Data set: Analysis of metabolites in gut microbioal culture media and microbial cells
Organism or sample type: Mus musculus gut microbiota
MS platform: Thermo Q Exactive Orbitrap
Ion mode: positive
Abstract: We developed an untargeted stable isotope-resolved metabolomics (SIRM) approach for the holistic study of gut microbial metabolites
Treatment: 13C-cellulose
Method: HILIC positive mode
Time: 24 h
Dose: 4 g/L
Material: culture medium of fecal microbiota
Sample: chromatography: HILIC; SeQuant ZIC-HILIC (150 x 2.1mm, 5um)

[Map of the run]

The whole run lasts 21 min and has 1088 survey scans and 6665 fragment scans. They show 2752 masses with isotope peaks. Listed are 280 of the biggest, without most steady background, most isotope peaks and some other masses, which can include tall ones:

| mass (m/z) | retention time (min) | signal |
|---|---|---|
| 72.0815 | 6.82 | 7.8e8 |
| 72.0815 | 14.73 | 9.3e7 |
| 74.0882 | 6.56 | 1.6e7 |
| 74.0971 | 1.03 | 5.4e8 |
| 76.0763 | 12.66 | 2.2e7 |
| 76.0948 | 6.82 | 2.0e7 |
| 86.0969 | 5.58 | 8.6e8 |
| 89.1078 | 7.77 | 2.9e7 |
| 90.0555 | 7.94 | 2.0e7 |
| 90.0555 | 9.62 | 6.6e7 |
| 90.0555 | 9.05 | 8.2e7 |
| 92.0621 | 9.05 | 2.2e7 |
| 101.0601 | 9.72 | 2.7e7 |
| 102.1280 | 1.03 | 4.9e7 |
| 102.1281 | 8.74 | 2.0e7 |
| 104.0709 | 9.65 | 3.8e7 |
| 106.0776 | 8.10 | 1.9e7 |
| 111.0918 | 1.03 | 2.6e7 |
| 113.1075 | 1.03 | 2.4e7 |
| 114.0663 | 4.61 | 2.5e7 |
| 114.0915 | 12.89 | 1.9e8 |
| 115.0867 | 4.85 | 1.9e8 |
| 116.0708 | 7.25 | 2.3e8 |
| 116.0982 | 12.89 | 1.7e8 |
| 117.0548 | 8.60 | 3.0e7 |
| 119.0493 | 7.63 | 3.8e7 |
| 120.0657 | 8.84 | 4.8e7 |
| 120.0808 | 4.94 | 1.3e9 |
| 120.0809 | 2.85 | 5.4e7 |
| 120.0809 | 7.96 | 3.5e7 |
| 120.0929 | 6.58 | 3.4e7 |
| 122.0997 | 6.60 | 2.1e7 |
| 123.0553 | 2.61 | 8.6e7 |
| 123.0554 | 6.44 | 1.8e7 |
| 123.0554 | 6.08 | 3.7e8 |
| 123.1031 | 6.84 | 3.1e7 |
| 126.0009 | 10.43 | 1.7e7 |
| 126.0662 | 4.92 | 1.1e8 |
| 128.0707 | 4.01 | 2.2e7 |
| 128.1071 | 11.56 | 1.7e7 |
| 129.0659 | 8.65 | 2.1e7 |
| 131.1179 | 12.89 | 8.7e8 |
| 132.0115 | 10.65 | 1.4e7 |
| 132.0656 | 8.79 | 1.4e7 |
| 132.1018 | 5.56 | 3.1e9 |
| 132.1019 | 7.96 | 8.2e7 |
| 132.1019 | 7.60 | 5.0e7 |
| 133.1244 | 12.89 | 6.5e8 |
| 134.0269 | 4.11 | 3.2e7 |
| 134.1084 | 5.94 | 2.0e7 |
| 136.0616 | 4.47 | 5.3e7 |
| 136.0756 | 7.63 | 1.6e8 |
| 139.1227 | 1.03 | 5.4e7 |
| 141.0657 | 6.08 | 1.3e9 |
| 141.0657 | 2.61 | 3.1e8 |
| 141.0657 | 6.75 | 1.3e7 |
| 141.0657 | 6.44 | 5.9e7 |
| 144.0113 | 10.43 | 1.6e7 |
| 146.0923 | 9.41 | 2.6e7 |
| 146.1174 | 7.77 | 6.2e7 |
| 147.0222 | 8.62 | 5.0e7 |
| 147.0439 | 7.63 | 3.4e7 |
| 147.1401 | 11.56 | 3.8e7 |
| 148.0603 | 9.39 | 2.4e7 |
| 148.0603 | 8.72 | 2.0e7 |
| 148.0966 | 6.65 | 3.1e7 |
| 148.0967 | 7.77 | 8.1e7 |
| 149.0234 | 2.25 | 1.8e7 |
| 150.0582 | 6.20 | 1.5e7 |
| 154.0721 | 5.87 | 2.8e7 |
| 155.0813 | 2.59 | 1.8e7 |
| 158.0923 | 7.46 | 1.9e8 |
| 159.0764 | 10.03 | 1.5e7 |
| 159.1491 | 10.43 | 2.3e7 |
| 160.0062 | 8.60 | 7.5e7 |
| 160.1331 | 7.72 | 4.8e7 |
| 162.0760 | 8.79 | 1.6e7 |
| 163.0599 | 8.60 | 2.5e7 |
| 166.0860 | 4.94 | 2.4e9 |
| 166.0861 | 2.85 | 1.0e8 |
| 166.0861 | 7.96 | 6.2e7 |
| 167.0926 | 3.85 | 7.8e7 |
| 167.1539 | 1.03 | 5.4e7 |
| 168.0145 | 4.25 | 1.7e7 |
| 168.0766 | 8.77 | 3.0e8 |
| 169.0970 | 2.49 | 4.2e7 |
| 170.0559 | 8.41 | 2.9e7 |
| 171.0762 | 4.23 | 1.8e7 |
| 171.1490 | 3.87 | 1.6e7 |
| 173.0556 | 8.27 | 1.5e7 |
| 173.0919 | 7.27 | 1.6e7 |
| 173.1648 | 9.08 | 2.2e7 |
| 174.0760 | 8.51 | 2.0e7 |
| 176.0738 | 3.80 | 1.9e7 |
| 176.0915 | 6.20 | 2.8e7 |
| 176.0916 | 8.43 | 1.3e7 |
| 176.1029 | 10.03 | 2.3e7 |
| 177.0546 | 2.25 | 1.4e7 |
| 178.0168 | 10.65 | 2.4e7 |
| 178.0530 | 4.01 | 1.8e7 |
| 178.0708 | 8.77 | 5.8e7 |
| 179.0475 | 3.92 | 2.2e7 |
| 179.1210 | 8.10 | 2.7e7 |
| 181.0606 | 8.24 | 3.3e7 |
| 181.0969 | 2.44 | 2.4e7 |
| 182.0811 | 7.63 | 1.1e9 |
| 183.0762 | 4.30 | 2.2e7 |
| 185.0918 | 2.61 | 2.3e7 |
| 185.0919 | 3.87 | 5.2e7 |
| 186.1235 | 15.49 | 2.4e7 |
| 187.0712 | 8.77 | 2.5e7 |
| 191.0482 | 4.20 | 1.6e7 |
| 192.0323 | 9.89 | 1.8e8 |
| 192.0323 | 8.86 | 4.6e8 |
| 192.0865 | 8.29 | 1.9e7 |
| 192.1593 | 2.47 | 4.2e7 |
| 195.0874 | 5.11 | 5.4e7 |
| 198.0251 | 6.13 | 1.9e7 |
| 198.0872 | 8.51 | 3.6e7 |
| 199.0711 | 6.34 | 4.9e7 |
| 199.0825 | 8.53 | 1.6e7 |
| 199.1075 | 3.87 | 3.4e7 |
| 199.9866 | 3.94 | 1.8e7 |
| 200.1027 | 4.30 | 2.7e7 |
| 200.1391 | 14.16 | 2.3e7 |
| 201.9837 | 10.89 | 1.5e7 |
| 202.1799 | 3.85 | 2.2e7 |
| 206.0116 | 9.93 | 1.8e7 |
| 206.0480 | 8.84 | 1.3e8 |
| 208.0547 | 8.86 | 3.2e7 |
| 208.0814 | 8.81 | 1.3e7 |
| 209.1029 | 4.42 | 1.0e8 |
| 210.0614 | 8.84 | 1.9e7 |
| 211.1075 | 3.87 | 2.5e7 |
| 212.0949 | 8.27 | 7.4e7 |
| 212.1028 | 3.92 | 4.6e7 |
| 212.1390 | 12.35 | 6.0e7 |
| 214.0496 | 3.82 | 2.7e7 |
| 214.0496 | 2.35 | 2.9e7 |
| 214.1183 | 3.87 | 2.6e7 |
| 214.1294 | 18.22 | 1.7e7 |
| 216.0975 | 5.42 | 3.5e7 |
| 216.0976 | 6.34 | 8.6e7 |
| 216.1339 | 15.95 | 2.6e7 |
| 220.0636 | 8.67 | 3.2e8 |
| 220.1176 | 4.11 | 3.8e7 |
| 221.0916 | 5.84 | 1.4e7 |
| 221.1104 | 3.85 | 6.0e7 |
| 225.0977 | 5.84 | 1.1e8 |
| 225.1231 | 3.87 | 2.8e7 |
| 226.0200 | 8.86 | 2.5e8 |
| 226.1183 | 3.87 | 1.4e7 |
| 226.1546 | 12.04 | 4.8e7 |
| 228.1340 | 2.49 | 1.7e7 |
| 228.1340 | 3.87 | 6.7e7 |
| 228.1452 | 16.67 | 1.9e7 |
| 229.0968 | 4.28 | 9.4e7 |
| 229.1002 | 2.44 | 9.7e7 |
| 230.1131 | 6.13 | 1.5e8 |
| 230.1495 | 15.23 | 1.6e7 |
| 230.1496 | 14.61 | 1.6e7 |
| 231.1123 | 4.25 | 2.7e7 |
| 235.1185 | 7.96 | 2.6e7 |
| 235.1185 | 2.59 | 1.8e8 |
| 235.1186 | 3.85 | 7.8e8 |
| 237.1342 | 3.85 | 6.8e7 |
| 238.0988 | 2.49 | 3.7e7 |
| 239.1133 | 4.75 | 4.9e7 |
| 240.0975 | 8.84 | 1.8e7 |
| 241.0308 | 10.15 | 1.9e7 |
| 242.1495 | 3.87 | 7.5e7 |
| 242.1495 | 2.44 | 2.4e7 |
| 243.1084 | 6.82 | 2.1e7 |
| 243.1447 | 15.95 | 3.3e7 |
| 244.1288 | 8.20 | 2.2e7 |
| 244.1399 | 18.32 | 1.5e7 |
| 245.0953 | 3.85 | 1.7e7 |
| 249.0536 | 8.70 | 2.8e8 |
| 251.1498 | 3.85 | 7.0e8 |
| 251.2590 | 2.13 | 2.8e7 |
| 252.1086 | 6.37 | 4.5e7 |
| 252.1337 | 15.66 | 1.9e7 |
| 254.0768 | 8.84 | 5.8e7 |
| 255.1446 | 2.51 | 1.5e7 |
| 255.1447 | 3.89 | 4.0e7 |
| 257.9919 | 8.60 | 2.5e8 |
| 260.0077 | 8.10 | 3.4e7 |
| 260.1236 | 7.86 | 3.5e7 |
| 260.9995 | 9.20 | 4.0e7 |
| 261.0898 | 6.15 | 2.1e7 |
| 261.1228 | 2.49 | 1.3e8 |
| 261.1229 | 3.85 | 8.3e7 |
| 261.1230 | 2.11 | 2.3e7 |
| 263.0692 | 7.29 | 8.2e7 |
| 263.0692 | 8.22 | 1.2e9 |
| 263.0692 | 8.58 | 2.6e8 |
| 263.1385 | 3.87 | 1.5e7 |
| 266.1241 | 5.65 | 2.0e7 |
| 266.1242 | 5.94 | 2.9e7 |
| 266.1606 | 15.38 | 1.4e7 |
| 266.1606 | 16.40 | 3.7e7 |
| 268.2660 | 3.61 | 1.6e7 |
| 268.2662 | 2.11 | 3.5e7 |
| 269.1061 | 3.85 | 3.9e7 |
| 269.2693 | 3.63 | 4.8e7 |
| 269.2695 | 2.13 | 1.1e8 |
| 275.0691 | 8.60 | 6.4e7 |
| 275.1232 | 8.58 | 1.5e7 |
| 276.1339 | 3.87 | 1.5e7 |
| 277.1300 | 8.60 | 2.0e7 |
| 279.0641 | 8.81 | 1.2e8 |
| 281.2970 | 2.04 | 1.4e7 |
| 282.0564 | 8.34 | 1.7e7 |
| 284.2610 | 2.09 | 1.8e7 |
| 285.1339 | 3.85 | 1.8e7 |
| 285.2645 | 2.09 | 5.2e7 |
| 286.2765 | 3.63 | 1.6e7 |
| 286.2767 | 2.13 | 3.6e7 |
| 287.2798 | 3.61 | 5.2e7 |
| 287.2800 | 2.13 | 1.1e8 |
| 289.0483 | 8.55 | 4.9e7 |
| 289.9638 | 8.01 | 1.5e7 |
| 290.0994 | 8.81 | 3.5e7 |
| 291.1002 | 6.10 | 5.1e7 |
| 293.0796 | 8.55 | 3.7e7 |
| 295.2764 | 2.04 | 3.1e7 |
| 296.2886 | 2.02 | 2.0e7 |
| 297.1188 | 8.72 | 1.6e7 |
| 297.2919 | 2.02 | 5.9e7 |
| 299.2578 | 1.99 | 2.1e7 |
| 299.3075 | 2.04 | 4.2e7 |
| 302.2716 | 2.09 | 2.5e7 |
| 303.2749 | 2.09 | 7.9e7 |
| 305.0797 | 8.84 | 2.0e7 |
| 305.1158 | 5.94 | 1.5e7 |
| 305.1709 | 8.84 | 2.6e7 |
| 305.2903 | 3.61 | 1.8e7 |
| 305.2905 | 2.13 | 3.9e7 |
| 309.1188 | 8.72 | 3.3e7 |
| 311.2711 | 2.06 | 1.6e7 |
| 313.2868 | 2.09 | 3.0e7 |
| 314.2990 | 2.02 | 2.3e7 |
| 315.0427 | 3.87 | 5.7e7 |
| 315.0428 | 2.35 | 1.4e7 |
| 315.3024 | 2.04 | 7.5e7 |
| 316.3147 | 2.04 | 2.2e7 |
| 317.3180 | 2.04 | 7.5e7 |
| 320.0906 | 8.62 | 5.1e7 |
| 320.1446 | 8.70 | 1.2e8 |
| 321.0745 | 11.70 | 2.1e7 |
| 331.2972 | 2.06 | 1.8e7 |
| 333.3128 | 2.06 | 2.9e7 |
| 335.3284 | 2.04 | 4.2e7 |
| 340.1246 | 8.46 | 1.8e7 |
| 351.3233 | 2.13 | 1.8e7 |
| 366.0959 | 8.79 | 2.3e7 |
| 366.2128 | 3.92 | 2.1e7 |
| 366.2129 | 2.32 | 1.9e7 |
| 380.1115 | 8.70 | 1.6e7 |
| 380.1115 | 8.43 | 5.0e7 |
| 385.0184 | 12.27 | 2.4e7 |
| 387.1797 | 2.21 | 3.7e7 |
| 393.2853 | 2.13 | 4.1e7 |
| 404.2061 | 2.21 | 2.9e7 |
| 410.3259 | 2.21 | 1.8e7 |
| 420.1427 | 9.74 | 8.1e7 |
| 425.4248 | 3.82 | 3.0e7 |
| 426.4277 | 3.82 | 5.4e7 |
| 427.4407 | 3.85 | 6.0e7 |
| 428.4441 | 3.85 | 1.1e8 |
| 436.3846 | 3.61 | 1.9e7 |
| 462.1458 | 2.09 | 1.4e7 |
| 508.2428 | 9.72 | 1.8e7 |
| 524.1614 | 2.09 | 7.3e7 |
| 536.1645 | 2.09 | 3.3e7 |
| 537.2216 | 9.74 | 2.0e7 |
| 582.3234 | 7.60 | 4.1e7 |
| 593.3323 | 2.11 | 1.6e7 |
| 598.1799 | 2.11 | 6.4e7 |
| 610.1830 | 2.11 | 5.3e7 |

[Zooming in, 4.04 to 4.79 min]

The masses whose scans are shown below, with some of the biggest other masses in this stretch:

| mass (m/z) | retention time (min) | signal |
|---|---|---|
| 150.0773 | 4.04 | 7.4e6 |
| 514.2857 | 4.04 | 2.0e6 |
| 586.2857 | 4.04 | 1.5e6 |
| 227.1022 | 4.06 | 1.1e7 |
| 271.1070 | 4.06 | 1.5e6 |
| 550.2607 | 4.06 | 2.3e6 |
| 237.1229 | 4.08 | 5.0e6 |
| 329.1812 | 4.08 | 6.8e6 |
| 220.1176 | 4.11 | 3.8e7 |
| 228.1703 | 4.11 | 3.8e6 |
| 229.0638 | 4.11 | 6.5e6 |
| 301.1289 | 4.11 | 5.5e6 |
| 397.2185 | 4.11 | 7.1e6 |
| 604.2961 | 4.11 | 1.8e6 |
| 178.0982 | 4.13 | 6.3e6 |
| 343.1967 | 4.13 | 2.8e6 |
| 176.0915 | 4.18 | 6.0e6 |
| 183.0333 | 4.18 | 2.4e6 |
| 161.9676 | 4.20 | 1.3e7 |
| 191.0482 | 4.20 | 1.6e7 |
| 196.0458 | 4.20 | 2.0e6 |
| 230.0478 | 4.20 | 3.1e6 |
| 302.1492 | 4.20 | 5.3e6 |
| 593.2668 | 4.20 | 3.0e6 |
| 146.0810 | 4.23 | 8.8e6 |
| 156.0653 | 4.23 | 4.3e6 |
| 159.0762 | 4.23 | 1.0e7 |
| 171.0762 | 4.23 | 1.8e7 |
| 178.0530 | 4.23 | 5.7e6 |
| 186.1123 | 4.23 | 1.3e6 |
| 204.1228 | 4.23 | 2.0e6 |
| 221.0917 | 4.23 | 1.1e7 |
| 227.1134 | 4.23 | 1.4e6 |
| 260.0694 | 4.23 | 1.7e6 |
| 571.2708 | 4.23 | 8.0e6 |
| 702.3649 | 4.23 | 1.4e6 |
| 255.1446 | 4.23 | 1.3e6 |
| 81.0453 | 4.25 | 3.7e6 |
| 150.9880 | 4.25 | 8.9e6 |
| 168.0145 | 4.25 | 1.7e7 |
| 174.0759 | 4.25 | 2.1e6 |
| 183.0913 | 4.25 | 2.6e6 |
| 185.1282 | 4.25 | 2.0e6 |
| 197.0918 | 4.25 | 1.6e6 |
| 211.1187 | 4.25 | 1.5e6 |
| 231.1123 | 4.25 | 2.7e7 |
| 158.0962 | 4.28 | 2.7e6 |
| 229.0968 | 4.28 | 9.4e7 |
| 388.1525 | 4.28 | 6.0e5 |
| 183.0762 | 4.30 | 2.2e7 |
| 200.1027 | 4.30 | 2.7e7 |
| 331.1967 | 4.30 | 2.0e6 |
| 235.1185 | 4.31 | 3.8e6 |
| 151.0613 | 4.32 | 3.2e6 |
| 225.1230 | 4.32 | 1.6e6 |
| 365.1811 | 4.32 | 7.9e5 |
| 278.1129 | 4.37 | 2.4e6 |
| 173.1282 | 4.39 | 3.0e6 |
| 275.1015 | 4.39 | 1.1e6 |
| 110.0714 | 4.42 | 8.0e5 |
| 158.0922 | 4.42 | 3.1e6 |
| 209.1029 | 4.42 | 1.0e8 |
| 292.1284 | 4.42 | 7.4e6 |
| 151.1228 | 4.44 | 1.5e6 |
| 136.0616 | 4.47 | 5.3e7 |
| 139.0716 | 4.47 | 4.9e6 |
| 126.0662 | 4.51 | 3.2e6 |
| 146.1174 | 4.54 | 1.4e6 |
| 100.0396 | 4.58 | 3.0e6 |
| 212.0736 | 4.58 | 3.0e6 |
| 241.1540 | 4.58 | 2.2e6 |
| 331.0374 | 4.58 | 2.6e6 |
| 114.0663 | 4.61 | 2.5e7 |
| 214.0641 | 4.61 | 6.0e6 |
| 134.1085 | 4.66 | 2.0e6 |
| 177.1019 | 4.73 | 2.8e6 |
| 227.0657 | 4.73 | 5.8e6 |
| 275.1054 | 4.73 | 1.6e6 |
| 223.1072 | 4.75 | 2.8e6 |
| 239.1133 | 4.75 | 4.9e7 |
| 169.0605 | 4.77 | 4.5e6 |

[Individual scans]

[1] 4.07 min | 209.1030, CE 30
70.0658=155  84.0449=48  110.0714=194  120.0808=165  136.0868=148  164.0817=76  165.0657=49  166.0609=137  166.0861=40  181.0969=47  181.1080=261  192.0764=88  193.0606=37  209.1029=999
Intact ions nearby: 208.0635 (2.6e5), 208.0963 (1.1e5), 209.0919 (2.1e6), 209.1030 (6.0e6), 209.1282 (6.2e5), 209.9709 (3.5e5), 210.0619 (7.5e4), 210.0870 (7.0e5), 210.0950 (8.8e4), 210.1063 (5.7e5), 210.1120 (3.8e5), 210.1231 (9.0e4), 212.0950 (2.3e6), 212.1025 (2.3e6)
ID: The ion is C9H13N4O2+. Likely class: Carboxylic acids and derivatives.
Assigned peaks:
  70.0658 = C4H8N+
  84.0449 = C4H6NO+
  110.0714 = C5H8N3+ (C4H5NO2 lost)
  120.0808 = C8H10N+ (CH3N3O2 lost)
  136.0868 = C7H10N3+ (C2H3NO2 lost)
  164.0817 = C8H10N3O+ (CH3NO lost)
  165.0657 = C8H9N2O2+ (CH4N2 lost)
  166.0609 = C7H8N3O2+ (C2H5N lost)
  181.1080 = C8H13N4O+ (CO lost)
  192.0764 = C9H10N3O2+ (NH3 lost)
  209.1029 = C9H13N4O2+ precursor

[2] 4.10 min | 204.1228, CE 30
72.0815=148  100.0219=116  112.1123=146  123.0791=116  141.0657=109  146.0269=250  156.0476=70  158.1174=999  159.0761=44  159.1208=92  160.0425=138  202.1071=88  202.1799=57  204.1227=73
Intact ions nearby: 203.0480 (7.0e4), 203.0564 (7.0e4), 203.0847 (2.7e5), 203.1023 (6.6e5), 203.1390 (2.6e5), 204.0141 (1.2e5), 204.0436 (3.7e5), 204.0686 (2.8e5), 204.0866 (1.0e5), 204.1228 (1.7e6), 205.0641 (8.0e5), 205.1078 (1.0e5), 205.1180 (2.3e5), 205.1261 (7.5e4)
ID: The ion is C9H18NO4+. Likely class: Carboxylic acids and derivatives.
Assigned peaks:
  72.0815 = C4H10N+
  112.1123 = C7H14N+ (C2H4O4 lost)
  158.1174 = C8H16NO2+ (CH2O2 lost)
  204.1227 = C9H18NO4+ precursor

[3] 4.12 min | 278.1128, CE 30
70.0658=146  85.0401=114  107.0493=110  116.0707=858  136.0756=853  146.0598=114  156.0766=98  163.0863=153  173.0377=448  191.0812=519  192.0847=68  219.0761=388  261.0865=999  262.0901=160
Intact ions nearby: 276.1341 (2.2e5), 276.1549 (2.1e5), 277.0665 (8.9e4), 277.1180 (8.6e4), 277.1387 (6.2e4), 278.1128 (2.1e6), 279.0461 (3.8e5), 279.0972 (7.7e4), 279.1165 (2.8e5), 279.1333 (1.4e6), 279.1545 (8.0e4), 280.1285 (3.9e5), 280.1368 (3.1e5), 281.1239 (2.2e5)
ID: C13H16N3O4+; most likely C13H15N3O4 as [M+H]+. No structure assigned. Likely class: Carboxylic acids and derivatives.
Assigned peaks:
  70.0658 = C4H8N+
  85.0401 = C3H5N2O+
  107.0493 = C7H7O+
  116.0707 = C5H10NO2+
  136.0756 = C8H10NO+
  146.0598 = C9H8NO+
  156.0766 = C6H10N3O2+
  163.0863 = C9H11N2O+
  191.0812 = C10H11N2O2+ (C3H5NO2 lost)
  219.0761 = C11H11N2O3+ (C2H5NO lost)
  261.0865 = C13H13N2O4+ (NH3 lost)
Chance of each structure for C13H15N3O4 [M+H]+:
  0.16 NC(=O)CC1NC(=O)C(Cc2ccc(O)cc2)NC1=O (in silico)
  0.84 not listed

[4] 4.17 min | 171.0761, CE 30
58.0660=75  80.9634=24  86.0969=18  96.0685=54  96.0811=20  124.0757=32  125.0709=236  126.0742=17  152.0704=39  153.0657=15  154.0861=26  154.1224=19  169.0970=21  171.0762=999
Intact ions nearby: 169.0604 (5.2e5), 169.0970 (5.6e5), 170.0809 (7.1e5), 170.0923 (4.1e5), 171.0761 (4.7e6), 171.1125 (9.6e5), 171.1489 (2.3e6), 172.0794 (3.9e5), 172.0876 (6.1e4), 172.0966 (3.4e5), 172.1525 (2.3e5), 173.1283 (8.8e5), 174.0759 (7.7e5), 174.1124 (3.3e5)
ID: C7H11N2O3+; most likely C7H10N2O3 as [M+H]+. No structure assigned.
Assigned peaks:
  58.0660 = C3H8N+
  96.0811 = C6H10N+ (CHNO3 lost)
  125.0709 = C6H9N2O+ (CH2O2 lost)
  153.0657 = C7H9N2O2+ (H2O lost)
  171.0762 = C7H11N2O3+ precursor
Chance of each structure for C7H10N2O3 [M+H]+:
  0.29 1-methyl-5-imidazolelactic acid, Cn1cncc1CC(O)C(=O)O
  0.71 not listed

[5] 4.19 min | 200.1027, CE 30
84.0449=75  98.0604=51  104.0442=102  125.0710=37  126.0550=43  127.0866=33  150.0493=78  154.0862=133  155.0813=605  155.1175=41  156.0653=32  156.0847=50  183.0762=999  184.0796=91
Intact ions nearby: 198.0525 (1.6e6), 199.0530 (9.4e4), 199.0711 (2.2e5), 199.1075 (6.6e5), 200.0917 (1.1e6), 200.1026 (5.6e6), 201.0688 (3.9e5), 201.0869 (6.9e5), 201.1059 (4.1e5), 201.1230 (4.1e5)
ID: The ion is C8H14N3O3+.
Assigned peaks:
  84.0449 = C4H6NO+
  98.0604 = C5H8NO+
  126.0550 = C6H8NO2+ (C2H6N2O lost)
  155.0813 = C7H11N2O2+ (CH3NO lost)
  183.0762 = C8H11N2O3+ (NH3 lost)

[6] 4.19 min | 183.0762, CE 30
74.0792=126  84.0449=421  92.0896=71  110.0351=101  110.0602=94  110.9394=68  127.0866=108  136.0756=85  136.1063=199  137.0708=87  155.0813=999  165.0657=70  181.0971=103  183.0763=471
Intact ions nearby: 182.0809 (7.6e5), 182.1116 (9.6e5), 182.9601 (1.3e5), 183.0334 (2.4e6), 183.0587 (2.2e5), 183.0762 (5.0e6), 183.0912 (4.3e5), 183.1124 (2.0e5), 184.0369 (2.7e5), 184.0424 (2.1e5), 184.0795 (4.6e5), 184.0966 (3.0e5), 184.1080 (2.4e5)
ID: Appears at about the same time as scan 5, which has this ion among its fragments, so it may be a piece formed before the scan. Without that clue: The ion is C8H11N2O3+.
Assigned peaks:
  84.0449 = C4H6NO+ (C4H5NO2 lost)
  110.0602 = C6H8NO+ (C2H3NO2 lost)
  127.0866 = C6H11N2O+ (C2O2 lost)
  137.0708 = C7H9N2O+ (CH2O2 lost)
  155.0813 = C7H11N2O2+ (CO lost)
  165.0657 = C8H9N2O2+ (H2O lost)
  183.0763 = C8H11N2O3+ precursor

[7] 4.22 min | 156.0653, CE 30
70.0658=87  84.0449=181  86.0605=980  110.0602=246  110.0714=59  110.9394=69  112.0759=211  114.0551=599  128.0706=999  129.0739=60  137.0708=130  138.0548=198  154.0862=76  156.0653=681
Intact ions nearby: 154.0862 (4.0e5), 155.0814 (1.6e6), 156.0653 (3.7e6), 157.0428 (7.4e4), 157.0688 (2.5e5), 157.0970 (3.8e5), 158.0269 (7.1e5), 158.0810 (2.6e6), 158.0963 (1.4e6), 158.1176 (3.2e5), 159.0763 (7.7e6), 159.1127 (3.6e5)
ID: The ion is C7H10NO3+.
Assigned peaks:
  70.0658 = C4H8N+ (C3H2O3 lost)
  84.0449 = C4H6NO+ (C3H4O2 lost)
  86.0605 = C4H8NO+ (C3H2O2 lost)
  110.0602 = C6H8NO+ (CH2O2 lost)
  112.0759 = C6H10NO+ (CO2 lost)
  114.0551 = C5H8NO2+ (C2H2O lost)
  128.0706 = C6H10NO2+ (CO lost)
  138.0548 = C7H8NO2+ (H2O lost)
  156.0653 = C7H10NO3+ precursor

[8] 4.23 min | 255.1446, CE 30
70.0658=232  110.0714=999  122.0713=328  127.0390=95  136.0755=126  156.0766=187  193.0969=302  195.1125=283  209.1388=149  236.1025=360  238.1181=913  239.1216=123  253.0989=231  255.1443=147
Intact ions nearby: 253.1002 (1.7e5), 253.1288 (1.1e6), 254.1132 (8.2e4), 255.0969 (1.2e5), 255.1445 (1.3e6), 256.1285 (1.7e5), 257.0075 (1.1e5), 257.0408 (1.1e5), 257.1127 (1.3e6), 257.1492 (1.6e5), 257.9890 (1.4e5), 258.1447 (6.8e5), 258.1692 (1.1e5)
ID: C11H19N4O3+; most likely C11H18N4O3 as [M+H]+. No structure assigned.
Assigned peaks:
  70.0658 = C4H8N+
  110.0714 = C5H8N3+
  122.0713 = C6H8N3+
  127.0390 = C6H7O3+
  136.0755 = C8H10NO+
  156.0766 = C6H10N3O2+ (C5H9NO lost)
  193.0969 = C10H13N2O2+ (CH6N2O lost)
  195.1125 = C10H15N2O2+ (CH4N2O lost)
  238.1181 = C11H16N3O3+ (NH3 lost)
  255.1443 = C11H19N4O3+ precursor

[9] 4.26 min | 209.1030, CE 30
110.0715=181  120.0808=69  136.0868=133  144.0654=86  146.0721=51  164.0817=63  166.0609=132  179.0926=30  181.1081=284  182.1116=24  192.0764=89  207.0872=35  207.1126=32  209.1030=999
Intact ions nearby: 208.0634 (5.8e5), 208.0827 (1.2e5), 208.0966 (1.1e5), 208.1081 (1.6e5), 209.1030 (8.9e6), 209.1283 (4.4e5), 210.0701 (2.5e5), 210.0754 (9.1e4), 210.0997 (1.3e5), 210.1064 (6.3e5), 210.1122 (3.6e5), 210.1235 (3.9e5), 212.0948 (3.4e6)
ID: The ion is C9H13N4O2+. Likely class: Carboxylic acids and derivatives.
Assigned peaks:
  110.0715 = C5H8N3+ (C4H5NO2 lost)
  120.0808 = C8H10N+ (CH3N3O2 lost)
  136.0868 = C7H10N3+ (C2H3NO2 lost)
  146.0721 = C8H8N3+ (CH5NO2 lost)
  164.0817 = C8H10N3O+ (CH3NO lost)
  166.0609 = C7H8N3O2+ (C2H5N lost)
  179.0926 = C8H11N4O+ (CH2O lost)
  181.1081 = C8H13N4O+ (CO lost)
  192.0764 = C9H10N3O2+ (NH3 lost)
  209.1030 = C9H13N4O2+ precursor

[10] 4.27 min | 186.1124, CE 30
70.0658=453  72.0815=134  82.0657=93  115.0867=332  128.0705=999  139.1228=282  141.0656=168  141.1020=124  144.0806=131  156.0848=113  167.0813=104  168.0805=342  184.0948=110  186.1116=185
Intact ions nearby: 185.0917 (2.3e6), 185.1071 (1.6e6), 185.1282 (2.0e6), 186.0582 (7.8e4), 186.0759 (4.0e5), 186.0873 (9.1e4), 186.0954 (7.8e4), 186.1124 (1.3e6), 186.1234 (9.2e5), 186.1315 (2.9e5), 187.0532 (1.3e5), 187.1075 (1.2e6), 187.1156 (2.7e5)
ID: The ion is C9H16NO3+. The spectrum may be mixed.

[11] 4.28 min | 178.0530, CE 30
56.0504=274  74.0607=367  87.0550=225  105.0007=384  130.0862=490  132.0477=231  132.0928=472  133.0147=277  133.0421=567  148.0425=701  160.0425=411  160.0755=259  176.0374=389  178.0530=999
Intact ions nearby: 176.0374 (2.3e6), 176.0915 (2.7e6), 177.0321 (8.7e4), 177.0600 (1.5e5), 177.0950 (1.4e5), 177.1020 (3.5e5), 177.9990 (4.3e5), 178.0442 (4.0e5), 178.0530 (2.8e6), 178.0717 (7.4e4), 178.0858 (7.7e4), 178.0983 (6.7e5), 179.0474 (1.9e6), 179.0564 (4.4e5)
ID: Losses from the precursor: H2O to 160.0425, CH2O to 148.0425, CH2O2 to 132.0477. Fragments with one fitting formula: 130.0862 C6H12NO2+, 74.0607 C3H8NO+.

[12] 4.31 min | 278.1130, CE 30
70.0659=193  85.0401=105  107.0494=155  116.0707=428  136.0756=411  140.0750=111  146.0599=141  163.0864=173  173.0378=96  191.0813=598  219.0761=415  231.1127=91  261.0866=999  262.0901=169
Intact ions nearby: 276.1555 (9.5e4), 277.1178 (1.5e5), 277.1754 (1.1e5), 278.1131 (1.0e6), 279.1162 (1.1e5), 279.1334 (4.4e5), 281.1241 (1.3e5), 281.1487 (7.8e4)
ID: C13H16N3O4+; most likely C13H15N3O4 as [M+H]+. No structure assigned. Likely class: Carboxylic acids and derivatives.
Assigned peaks:
  70.0659 = C4H8N+
  85.0401 = C3H5N2O+
  107.0494 = C7H7O+
  116.0707 = C5H10NO2+
  136.0756 = C8H10NO+
  146.0599 = C9H8NO+
  163.0864 = C9H11N2O+
  191.0813 = C10H11N2O2+ (C3H5NO2 lost)
  219.0761 = C11H11N2O3+ (C2H5NO lost)
  261.0866 = C13H13N2O4+ (NH3 lost)
Chance of each structure for C13H15N3O4 [M+H]+:
  0.16 NC(=O)CC1NC(=O)C(Cc2ccc(O)cc2)NC1=O (in silico)
  0.84 not listed

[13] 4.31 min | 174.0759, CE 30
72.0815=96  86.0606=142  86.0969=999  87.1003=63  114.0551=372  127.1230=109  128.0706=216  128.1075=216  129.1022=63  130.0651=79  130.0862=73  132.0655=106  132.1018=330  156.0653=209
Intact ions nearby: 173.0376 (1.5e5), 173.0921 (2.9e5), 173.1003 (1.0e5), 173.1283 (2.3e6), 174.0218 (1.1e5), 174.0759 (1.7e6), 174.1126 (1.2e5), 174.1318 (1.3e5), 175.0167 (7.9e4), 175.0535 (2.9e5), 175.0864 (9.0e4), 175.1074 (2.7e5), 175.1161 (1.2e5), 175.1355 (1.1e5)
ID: The ion is C7H12NO4+.
Assigned peaks:
  72.0815 = C4H10N+
  86.0606 = C4H8NO+ (C3H4O3 lost)
  86.0969 = C5H12N+ (C2O4 lost)
  114.0551 = C5H8NO2+ (C2H4O2 lost)
  128.0706 = C6H10NO2+ (CH2O2 lost)
  130.0862 = C6H12NO2+ (CO2 lost)
  132.0655 = C5H10NO3+ (C2H2O lost)
  156.0653 = C7H10NO3+ (H2O lost)

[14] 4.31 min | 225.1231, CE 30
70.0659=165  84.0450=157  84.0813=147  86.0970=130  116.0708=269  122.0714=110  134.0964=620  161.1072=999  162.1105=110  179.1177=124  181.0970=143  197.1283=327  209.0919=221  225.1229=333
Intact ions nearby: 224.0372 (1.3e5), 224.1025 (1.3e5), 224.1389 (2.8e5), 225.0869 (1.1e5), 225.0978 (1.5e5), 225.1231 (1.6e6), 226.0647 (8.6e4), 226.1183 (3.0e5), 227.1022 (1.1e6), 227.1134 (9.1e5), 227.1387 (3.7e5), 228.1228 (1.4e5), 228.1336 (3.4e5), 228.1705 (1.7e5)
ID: The ion is C11H17N2O3+.
Assigned peaks:
  70.0659 = C4H8N+
  84.0450 = C4H6NO+
  84.0813 = C5H10N+
  86.0970 = C5H12N+
  116.0708 = C5H10NO2+
  134.0964 = C9H12N+ (C2H5NO3 lost)
  161.1072 = C10H13N2+ (CH2O2 + H2O lost)
  179.1177 = C10H15N2O+ (CH2O2 lost)
  181.0970 = C9H13N2O2+ (C2H4O lost)
  197.1283 = C10H17N2O2+ (CO lost)
  209.0919 = C10H13N2O3+ (CH4 lost)
  225.1229 = C11H17N2O3+ precursor

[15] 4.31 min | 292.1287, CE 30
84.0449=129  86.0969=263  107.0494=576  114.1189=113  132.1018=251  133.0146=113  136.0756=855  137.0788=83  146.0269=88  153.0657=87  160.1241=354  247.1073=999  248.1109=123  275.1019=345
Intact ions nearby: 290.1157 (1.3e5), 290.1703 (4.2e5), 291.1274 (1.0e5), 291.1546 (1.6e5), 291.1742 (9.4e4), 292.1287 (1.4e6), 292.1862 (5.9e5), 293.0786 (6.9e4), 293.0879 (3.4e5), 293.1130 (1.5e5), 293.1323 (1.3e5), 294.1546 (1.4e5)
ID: C14H18N3O4+; most likely C14H17N3O4 as [M+H]+. No structure assigned. Likely class: Carboxylic acids and derivatives.
Assigned peaks:
  84.0449 = C4H6NO+
  86.0969 = C5H12N+
  107.0494 = C7H7O+
  132.1018 = C6H14NO2+
  136.0756 = C8H10NO+
  153.0657 = C7H9N2O2+
  160.1241 = C12H16+•
  247.1073 = C13H15N2O3+ (CH3NO lost)
  275.1019 = C14H15N2O4+ (NH3 lost)

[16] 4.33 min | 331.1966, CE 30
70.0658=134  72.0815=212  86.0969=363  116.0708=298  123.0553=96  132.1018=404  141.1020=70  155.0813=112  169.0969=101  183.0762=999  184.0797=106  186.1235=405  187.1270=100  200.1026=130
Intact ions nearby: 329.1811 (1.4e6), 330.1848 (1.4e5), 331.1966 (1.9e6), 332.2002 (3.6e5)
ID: Ranked ion formulas (unconfirmed): C14H27N4O5+ 0.20. Fragments with one fitting formula: 132.1018 C6H14NO2+, 123.0553 C6H7N2O+, 116.0708 C5H10NO2+, 86.0969 C5H12N+, 72.0815 C4H10N+, 70.0658 C4H8N+.

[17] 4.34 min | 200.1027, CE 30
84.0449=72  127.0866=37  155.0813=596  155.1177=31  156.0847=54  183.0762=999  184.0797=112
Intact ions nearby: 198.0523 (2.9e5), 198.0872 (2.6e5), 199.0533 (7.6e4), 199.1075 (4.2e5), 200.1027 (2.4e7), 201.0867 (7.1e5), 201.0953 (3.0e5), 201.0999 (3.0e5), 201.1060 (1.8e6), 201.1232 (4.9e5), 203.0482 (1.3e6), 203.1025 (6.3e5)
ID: The ion is C8H14N3O3+. Likely class: Carboxylic acids and derivatives.
Assigned peaks:
  84.0449 = C4H6NO+
  155.0813 = C7H11N2O2+ (CH3NO lost)
  183.0762 = C8H11N2O3+ (NH3 lost)
Chance of each structure for C8H13N3O3 [M+H]+:
  0.27 3-[(2S,5S)-5-methyl-3,6-dioxopiperazin-2-yl]propanamide, CC1NC(=O)C(CCC(N)=O)NC1=O
  0.73 not listed

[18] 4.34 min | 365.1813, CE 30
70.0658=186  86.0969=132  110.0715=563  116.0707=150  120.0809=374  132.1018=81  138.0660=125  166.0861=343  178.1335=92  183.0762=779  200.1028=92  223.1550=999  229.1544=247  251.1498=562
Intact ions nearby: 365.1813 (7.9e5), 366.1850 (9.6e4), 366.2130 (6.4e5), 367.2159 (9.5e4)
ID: Best ion formula, uncertain: C17H25N4O5+. This spectrum alone may not be enough to confirm it.
Assigned peaks:
  70.0658 = C4H8N+
  86.0969 = C5H12N+
  110.0715 = C5H8N3+
  116.0707 = C5H10NO2+
  120.0809 = C8H10N+
  132.1018 = C6H14NO2+
  138.0660 = C6H8N3O+
  166.0861 = C9H12NO2+
  178.1335 = C10H16N3+
  183.0762 = C8H11N2O3+
  200.1028 = C8H14N3O3+
  229.1544 = C11H21N2O3+
  251.1498 = C12H19N4O2+

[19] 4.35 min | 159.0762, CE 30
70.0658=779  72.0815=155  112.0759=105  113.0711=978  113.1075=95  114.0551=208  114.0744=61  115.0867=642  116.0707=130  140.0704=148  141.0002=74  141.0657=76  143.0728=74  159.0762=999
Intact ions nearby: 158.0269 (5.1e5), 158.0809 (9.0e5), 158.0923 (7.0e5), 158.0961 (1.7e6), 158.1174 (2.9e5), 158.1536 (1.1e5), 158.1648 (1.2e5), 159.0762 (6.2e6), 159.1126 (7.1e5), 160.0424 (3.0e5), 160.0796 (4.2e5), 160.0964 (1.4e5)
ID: C6H11N2O3+; most likely C6H10N2O3 as [M+H]+. No structure assigned.
Assigned peaks:
  70.0658 = C4H8N+ (C2H3NO3 lost)
  72.0815 = C4H10N+ (C2HNO3 lost)
  113.0711 = C5H9N2O+ (CH2O2 lost)
  114.0551 = C5H8NO2+ (CH3NO lost)
  115.0867 = C5H11N2O+ (CO2 lost)
  116.0707 = C5H10NO2+ (HNCO lost)
  141.0657 = C6H9N2O2+ (H2O lost)
  159.0762 = C6H11N2O3+ precursor

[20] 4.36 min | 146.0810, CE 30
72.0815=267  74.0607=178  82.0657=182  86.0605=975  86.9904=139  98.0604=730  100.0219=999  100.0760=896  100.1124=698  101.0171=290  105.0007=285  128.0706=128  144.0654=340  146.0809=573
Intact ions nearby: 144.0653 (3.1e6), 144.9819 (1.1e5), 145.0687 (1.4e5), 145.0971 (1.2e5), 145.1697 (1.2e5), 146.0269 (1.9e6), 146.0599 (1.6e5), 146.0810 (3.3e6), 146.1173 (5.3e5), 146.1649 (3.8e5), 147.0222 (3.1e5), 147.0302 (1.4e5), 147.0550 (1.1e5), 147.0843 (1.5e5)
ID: C6H12NO3+; most likely C6H11NO3 as [M+H]+. No structure assigned.
Assigned peaks:
  72.0815 = C4H10N+ (C2H2O3 lost)
  74.0607 = C3H8NO+ (C3H4O2 lost)
  82.0657 = C5H8N+ (CH2O2 + H2O lost)
  86.0605 = C4H8NO+ (C2H4O2 lost)
  98.0604 = C5H8NO+ (CH4O2 lost)
  100.0760 = C5H10NO+ (CH2O2 lost)
  128.0706 = C6H10NO2+ (H2O lost)
  146.0809 = C6H12NO3+ precursor

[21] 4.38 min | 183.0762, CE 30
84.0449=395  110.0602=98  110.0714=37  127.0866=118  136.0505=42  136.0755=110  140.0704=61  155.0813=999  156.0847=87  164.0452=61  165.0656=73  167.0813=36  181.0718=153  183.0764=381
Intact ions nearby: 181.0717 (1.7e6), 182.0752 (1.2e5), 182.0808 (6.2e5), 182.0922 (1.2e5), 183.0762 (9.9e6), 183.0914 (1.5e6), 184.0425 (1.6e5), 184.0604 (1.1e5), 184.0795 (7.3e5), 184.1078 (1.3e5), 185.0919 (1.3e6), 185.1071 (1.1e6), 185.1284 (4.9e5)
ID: Comes out with scan 5, whose fragments include this mass, so it may be a piece broken off in the ion source. From this scan alone: The ion is C8H11N2O3+.
Assigned peaks:
  84.0449 = C4H6NO+ (C4H5NO2 lost)
  110.0602 = C6H8NO+ (C2H3NO2 lost)
  127.0866 = C6H11N2O+ (C2O2 lost)
  140.0704 = C7H10NO2+ (HNCO lost)
  155.0813 = C7H11N2O2+ (CO lost)
  165.0656 = C8H9N2O2+ (H2O lost)
  183.0764 = C8H11N2O3+ precursor

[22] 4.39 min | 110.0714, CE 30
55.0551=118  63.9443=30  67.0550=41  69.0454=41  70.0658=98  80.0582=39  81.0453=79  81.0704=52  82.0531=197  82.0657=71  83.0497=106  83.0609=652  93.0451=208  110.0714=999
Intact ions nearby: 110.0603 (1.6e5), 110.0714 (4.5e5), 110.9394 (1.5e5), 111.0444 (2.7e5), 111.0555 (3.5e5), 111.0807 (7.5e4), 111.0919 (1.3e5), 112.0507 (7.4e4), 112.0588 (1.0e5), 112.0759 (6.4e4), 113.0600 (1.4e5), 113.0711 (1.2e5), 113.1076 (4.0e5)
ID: The ion is C5H8N3+. May be an in-source fragment.
Assigned peaks:
  55.0551 = C4H7+ (CHN3 lost)
  69.0454 = C3H5N2+ (C2H3N lost)
  70.0658 = C4H8N+ (CN2 lost)
  81.0453 = C4H5N2+ (CH3N lost)
  83.0609 = C4H7N2+ (HCN lost)
  93.0451 = C5H5N2+ (NH3 lost)
  110.0714 = C5H8N3+ precursor

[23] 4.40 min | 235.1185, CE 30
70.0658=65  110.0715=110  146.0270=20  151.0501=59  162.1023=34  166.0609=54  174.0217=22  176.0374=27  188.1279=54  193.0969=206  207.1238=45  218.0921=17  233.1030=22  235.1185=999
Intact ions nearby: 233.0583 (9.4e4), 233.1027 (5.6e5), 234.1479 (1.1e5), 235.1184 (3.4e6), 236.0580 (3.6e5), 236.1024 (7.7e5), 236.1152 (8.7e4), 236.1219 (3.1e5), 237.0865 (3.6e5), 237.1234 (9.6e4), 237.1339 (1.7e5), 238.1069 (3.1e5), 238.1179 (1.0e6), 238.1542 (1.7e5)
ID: The ion is C11H15N4O2+. Likely class: Carboxylic acids and derivatives.
Assigned peaks:
  70.0658 = C4H8N+
  110.0715 = C5H8N3+
  151.0501 = C7H7N2O2+ (C4H8N2 lost)
  162.1023 = C9H12N3+ (C2H3NO2 lost)
  166.0609 = C7H8N3O2+ (C4H7N lost)
  193.0969 = C10H13N2O2+ (CH2N2 lost)
  207.1238 = C10H15N4O+ (CO lost)
  218.0921 = C11H12N3O2+ (NH3 lost)
  235.1185 = C11H15N4O2+ precursor

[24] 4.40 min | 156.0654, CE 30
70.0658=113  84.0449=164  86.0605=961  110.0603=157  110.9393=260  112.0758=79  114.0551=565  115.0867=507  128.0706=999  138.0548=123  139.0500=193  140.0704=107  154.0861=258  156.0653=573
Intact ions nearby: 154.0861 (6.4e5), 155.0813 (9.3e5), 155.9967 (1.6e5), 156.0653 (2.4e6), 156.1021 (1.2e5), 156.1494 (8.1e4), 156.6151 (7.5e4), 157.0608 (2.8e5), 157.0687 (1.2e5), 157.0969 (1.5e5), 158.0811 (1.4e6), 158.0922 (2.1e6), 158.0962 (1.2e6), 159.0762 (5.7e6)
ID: The ion is C7H10NO3+.
Assigned peaks:
  70.0658 = C4H8N+ (C3H2O3 lost)
  84.0449 = C4H6NO+ (C3H4O2 lost)
  86.0605 = C4H8NO+ (C3H2O2 lost)
  110.0603 = C6H8NO+ (CH2O2 lost)
  112.0758 = C6H10NO+ (CO2 lost)
  114.0551 = C5H8NO2+ (C2H2O lost)
  128.0706 = C6H10NO2+ (CO lost)
  138.0548 = C7H8NO2+ (H2O lost)
  156.0653 = C7H10NO3+ precursor

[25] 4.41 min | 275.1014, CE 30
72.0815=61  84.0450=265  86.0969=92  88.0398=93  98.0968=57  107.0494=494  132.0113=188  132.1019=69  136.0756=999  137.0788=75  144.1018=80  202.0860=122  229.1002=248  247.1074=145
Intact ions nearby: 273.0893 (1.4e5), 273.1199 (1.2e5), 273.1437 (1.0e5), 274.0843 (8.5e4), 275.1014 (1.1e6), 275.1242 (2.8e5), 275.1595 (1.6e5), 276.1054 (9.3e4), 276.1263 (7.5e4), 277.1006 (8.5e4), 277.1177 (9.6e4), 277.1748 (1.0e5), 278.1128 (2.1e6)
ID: Elutes with scan 15, and together they fit one molecule, C14H17N3O4, as [M+H]+ there and [M+H-NH3]+ here. From this scan alone: Losses from the precursor: CO to 247.1074. Fragments with one fitting formula: 144.1018 C7H14NO2+, 136.0756 C8H10NO+, 132.1019 C6H14NO2+, 107.0494 C7H7O+, 98.0968 C6H12N+, 88.0398 C3H6NO2+, 86.0969 C5H12N+, 84.0450 C4H6NO+, 72.0815 C4H10N+.

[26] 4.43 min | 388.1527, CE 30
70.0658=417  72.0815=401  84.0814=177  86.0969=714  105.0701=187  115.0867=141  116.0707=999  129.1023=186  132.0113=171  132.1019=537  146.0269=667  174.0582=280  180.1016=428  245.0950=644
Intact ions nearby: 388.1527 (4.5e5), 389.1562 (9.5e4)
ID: Ranked ion formulas (unconfirmed): C16H26N3O6S+ 0.13. Fragments with one fitting formula: 132.1019 C6H14NO2+, 129.1023 C6H13N2O+, 116.0707 C5H10NO2+, 115.0867 C5H11N2O+, 105.0701 C8H9+, 86.0969 C5H12N+, 84.0814 C5H10N+, 72.0815 C4H10N+, 70.0658 C4H8N+.

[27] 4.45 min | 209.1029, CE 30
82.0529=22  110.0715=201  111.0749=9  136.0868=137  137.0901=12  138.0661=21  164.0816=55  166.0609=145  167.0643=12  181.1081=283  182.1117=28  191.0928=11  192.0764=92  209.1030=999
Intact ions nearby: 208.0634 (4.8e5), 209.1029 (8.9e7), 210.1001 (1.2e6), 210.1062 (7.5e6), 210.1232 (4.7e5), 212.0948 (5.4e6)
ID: The ion is C9H13N4O2+. Likely class: Carboxylic acids and derivatives.
Assigned peaks:
  110.0715 = C5H8N3+ (C4H5NO2 lost)
  136.0868 = C7H10N3+ (C2H3NO2 lost)
  138.0661 = C6H8N3O+ (C3H5NO lost)
  164.0816 = C8H10N3O+ (CH3NO lost)
  166.0609 = C7H8N3O2+ (C2H5N lost)
  181.1081 = C8H13N4O+ (CO lost)
  192.0764 = C9H10N3O2+ (NH3 lost)
  209.1030 = C9H13N4O2+ precursor

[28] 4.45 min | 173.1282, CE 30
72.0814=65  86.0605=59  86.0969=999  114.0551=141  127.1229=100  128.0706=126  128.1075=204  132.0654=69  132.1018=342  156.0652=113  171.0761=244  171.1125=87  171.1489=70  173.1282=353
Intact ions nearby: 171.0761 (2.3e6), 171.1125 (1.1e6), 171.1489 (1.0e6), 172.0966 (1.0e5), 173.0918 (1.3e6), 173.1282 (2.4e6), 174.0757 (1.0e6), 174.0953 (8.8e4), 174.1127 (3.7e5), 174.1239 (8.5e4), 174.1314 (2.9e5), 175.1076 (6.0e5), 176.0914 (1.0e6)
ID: The ion is C8H17N2O2+. Likely class: Carboxylic acids and derivatives.
Assigned peaks:
  72.0814 = C4H10N+
  86.0605 = C4H8NO+ (C4H9NO lost)
  86.0969 = C5H12N+ (C3H5NO2 lost)
  114.0551 = C5H8NO2+ (C3H9N lost)
  127.1229 = C7H15N2+ (CH2O2 lost)
  128.0706 = C6H10NO2+ (C2H7N lost)
  128.1075 = C7H14NO+ (CH3NO lost)
  132.1018 = C6H14NO2+ (C2H3N lost)
  173.1282 = C8H17N2O2+ precursor

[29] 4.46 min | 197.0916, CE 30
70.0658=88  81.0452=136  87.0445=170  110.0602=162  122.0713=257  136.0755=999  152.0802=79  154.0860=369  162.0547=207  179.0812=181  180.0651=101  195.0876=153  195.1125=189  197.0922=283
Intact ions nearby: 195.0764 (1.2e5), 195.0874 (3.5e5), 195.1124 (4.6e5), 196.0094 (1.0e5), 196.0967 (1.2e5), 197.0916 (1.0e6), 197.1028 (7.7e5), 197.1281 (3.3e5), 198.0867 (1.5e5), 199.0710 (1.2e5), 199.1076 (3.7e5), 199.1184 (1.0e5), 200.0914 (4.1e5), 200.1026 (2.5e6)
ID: The ion is C9H13N2O3+.
Assigned peaks:
  70.0658 = C4H8N+
  81.0452 = C4H5N2+
  87.0445 = C4H7O2+
  110.0602 = C6H8NO+ (C3H5NO2 lost)
  136.0755 = C8H10NO+ (CH3NO2 lost)
  154.0860 = C8H12NO2+ (HNCO lost)
  162.0547 = C9H8NO2+ (H2O + NH3 lost)
  179.0812 = C9H11N2O2+ (H2O lost)
  180.0651 = C9H10NO3+ (NH3 lost)
  197.0922 = C9H13N2O3+ precursor

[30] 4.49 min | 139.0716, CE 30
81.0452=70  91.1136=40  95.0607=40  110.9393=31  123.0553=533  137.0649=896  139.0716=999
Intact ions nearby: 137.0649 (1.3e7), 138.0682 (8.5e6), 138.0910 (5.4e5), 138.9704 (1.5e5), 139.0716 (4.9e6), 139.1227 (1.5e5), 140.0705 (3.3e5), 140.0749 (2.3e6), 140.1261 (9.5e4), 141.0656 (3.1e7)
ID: Unassigned.

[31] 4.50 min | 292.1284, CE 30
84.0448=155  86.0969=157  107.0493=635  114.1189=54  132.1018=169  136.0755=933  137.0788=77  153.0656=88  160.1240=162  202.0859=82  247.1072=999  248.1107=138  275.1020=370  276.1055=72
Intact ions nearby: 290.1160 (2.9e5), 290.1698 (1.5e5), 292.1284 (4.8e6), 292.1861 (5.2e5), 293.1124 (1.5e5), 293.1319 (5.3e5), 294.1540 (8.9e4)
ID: C14H18N3O4+; most likely C14H17N3O4 as [M+H]+. No structure assigned. Likely class: Carboxylic acids and derivatives.
Assigned peaks:
  84.0448 = C4H6NO+
  86.0969 = C5H12N+
  107.0493 = C7H7O+
  132.1018 = C6H14NO2+
  136.0755 = C8H10NO+
  153.0656 = C7H9N2O2+
  160.1240 = C12H16+•
  202.0859 = C12H12NO2+ (C2H6N2O2 lost)
  247.1072 = C13H15N2O3+ (CH3NO lost)
  275.1020 = C14H15N2O4+ (NH3 lost)

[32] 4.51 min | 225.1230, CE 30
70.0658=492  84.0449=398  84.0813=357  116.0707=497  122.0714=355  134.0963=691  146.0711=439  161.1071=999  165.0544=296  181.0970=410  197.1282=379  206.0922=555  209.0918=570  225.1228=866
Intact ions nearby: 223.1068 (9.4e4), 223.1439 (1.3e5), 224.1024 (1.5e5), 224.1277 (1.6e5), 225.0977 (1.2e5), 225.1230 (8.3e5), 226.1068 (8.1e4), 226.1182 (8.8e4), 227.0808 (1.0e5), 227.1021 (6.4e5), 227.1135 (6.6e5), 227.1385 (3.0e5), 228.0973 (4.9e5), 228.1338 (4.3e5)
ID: Best ion formula, uncertain: C11H17N2O3+.
Assigned peaks:
  70.0658 = C4H8N+
  84.0449 = C4H6NO+
  84.0813 = C5H10N+
  116.0707 = C5H10NO2+
  134.0963 = C9H12N+ (C2H5NO3 lost)
  161.1071 = C10H13N2+ (CH2O2 + H2O lost)
  165.0544 = C9H9O3+ (C2H8N2 lost)
  181.0970 = C9H13N2O2+ (C2H4O lost)
  197.1282 = C10H17N2O2+ (CO lost)
  209.0918 = C10H13N2O3+ (CH4 lost)
  225.1228 = C11H17N2O3+ precursor

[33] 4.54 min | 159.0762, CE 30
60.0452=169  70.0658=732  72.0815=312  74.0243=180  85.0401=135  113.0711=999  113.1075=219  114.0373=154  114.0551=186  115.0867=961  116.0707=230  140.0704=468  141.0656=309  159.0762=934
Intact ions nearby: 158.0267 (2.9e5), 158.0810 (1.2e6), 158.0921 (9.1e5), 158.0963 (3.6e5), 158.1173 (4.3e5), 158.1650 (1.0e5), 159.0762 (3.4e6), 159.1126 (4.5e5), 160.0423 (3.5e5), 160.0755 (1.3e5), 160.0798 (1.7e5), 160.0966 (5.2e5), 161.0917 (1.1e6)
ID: C6H11N2O3+; most likely C6H10N2O3 as [M+H]+. No structure assigned.
Assigned peaks:
  60.0452 = C2H6NO+ (C4H5NO2 lost)
  70.0658 = C4H8N+ (C2H3NO3 lost)
  72.0815 = C4H10N+ (C2HNO3 lost)
  74.0243 = C2H4NO2+ (C4H7NO lost)
  85.0401 = C3H5N2O+ (C3H6O2 lost)
  113.0711 = C5H9N2O+ (CH2O2 lost)
  114.0551 = C5H8NO2+ (CH3NO lost)
  115.0867 = C5H11N2O+ (CO2 lost)
  116.0707 = C5H10NO2+ (HNCO lost)
  141.0656 = C6H9N2O2+ (H2O lost)
  159.0762 = C6H11N2O3+ precursor

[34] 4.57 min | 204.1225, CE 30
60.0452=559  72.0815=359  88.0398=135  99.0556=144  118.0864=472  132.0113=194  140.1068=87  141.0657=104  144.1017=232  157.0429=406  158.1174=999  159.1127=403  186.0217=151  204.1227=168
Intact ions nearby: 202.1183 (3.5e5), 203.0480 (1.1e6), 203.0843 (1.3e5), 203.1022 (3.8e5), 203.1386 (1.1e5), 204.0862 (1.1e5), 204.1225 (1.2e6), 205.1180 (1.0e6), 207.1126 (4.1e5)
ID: The ion is C9H18NO4+. Likely class: Carboxylic acids and derivatives.
Assigned peaks:
  60.0452 = C2H6NO+
  72.0815 = C4H10N+
  88.0398 = C3H6NO2+
  118.0864 = C5H12NO2+ (C4H6O2 lost)
  140.1068 = C8H14NO+ (CH2O2 + H2O lost)
  144.1017 = C7H14NO2+ (C2H4O2 lost)
  158.1174 = C8H16NO2+ (CH2O2 lost)
  204.1227 = C9H18NO4+ precursor

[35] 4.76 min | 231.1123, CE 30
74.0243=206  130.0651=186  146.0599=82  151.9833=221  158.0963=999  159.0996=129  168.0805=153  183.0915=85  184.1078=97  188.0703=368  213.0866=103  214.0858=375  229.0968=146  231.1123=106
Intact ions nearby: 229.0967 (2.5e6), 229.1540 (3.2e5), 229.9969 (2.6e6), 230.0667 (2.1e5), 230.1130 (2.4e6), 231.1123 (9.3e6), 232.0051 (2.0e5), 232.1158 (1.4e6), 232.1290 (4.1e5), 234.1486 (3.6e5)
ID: [M+H]+ of C13H14N2O2. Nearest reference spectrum Tetrahydroharman-3-carboxylic acid, CC1NC(C(=O)O)Cc2c1[nH]c1ccccc21; the fit is partial, so an isomer is as likely. Compound class: Alkaloids and derivatives > Harmala alkaloids.
Assigned peaks:
  74.0243 = C2H4NO2+
  130.0651 = C9H8N+
  146.0599 = C9H8NO+ (C4H7NO lost)
  158.0963 = C11H12N+ (C2H3NO2 lost)
  168.0805 = C12H10N+ (CH5NO2 lost)
  188.0703 = C11H10NO2+ (C2H5N lost)
  214.0858 = C13H12NO2+ (NH3 lost)
  231.1123 = C13H15N2O2+ precursor

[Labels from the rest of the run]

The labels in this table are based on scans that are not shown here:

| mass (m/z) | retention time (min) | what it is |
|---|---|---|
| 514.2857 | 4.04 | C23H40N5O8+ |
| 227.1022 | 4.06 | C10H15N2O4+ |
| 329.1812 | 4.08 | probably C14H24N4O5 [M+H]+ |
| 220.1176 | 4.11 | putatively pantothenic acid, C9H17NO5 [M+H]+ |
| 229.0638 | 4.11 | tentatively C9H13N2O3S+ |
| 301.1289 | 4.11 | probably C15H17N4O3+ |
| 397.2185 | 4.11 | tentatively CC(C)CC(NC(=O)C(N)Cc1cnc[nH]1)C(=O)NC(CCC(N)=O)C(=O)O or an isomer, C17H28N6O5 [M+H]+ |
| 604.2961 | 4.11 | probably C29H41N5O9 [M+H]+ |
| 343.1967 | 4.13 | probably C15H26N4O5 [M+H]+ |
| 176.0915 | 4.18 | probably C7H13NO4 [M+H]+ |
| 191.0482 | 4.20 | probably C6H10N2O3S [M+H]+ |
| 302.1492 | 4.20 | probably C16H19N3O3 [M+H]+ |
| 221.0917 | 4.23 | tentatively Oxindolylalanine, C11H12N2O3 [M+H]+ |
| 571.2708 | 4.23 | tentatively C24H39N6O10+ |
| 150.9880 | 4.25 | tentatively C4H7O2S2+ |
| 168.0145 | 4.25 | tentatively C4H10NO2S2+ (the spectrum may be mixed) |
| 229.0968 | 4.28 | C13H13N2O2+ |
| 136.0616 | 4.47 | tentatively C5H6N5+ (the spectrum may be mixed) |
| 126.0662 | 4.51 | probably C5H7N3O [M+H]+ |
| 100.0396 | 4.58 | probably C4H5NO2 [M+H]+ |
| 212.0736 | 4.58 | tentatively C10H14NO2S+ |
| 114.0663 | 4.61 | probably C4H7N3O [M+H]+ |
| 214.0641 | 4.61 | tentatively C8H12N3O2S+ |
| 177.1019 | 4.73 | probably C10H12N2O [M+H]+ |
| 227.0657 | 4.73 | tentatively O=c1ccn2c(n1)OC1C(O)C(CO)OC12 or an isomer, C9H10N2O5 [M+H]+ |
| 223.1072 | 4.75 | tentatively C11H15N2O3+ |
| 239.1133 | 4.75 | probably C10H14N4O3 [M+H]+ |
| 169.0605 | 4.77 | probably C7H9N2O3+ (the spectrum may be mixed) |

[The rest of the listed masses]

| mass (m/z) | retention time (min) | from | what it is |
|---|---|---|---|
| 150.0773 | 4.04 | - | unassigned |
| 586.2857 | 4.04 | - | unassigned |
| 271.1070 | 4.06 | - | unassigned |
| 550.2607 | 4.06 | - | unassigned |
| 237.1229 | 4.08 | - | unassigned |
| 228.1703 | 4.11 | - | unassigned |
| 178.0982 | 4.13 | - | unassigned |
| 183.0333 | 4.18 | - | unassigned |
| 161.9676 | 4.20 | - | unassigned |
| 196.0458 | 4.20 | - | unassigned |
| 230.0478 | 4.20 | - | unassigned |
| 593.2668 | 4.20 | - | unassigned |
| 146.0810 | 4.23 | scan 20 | probably C6H11NO3 [M+H]+ |
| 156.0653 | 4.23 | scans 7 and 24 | C7H10NO3+ |
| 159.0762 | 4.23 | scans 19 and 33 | probably C6H10N2O3 [M+H]+ |
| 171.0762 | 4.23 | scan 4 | probably C7H10N2O3 [M+H]+ |
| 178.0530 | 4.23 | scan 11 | unassigned |
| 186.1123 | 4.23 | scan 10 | probably C9H16NO3+ (the spectrum may be mixed) |
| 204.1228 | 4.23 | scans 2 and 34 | C9H18NO4+ |
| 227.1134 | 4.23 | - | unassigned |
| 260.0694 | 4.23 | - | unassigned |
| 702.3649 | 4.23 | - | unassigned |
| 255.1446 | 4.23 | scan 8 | probably C11H18N4O3 [M+H]+ |
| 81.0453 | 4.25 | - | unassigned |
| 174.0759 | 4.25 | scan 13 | C7H12NO4+ |
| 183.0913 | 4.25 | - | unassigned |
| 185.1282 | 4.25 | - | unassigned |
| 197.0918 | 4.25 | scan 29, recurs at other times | C9H13N2O3+ (perhaps background, or a peak's tail) |
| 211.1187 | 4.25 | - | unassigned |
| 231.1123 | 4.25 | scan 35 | tentatively Tetrahydroharman-3-carboxylic acid or an isomer, C13H14N2O2 [M+H]+ |
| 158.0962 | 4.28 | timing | probably an in-source fragment of the molecule that gives 231.1123 (tentatively Tetrahydroharman-3-carboxylic acid or an isomer) |
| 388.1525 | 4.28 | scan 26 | unassigned |
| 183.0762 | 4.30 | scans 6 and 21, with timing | C8H11N2O3+, probably an in-source fragment of the molecule that gives 200.1027 (C8H14N3O3+) |
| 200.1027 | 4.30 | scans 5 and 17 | C8H14N3O3+ |
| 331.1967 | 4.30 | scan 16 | unassigned |
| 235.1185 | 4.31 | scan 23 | C11H15N4O2+ |
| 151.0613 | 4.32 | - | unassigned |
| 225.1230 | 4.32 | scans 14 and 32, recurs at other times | C11H17N2O3+ (perhaps background, or a peak's tail) |
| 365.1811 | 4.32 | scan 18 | tentatively C17H25N4O5+ |
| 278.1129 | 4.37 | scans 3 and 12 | probably C13H15N3O4 [M+H]+ |
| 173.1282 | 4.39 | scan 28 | C8H17N2O2+ |
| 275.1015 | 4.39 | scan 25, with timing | probably [M+H-NH3]+ of the molecule that gives 292.1284 (C14H17N3O4) |
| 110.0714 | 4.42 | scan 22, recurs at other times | C5H8N3+ (perhaps background, or a peak's tail) |
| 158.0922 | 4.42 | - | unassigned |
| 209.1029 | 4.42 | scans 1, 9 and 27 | C9H13N4O2+ |
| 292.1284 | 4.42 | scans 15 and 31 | probably C14H17N3O4 [M+H]+ |
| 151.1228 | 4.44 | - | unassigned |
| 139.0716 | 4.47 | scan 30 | unassigned |
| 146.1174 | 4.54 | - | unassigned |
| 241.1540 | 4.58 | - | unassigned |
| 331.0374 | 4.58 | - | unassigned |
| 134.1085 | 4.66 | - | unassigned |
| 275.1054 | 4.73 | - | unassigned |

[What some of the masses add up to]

- At 4.25 min, 2 masses probably come from one molecule, tentatively Tetrahydroharman-3-carboxylic acid or an isomer (C13H14N2O2): 231.1123 [M+H]+ and 158.0962 fragment.
- At 4.42 min, 2 masses probably come from one molecule, C14H17N3O4: 292.1284 [M+H]+ and 275.1015 [M+H-NH3]+.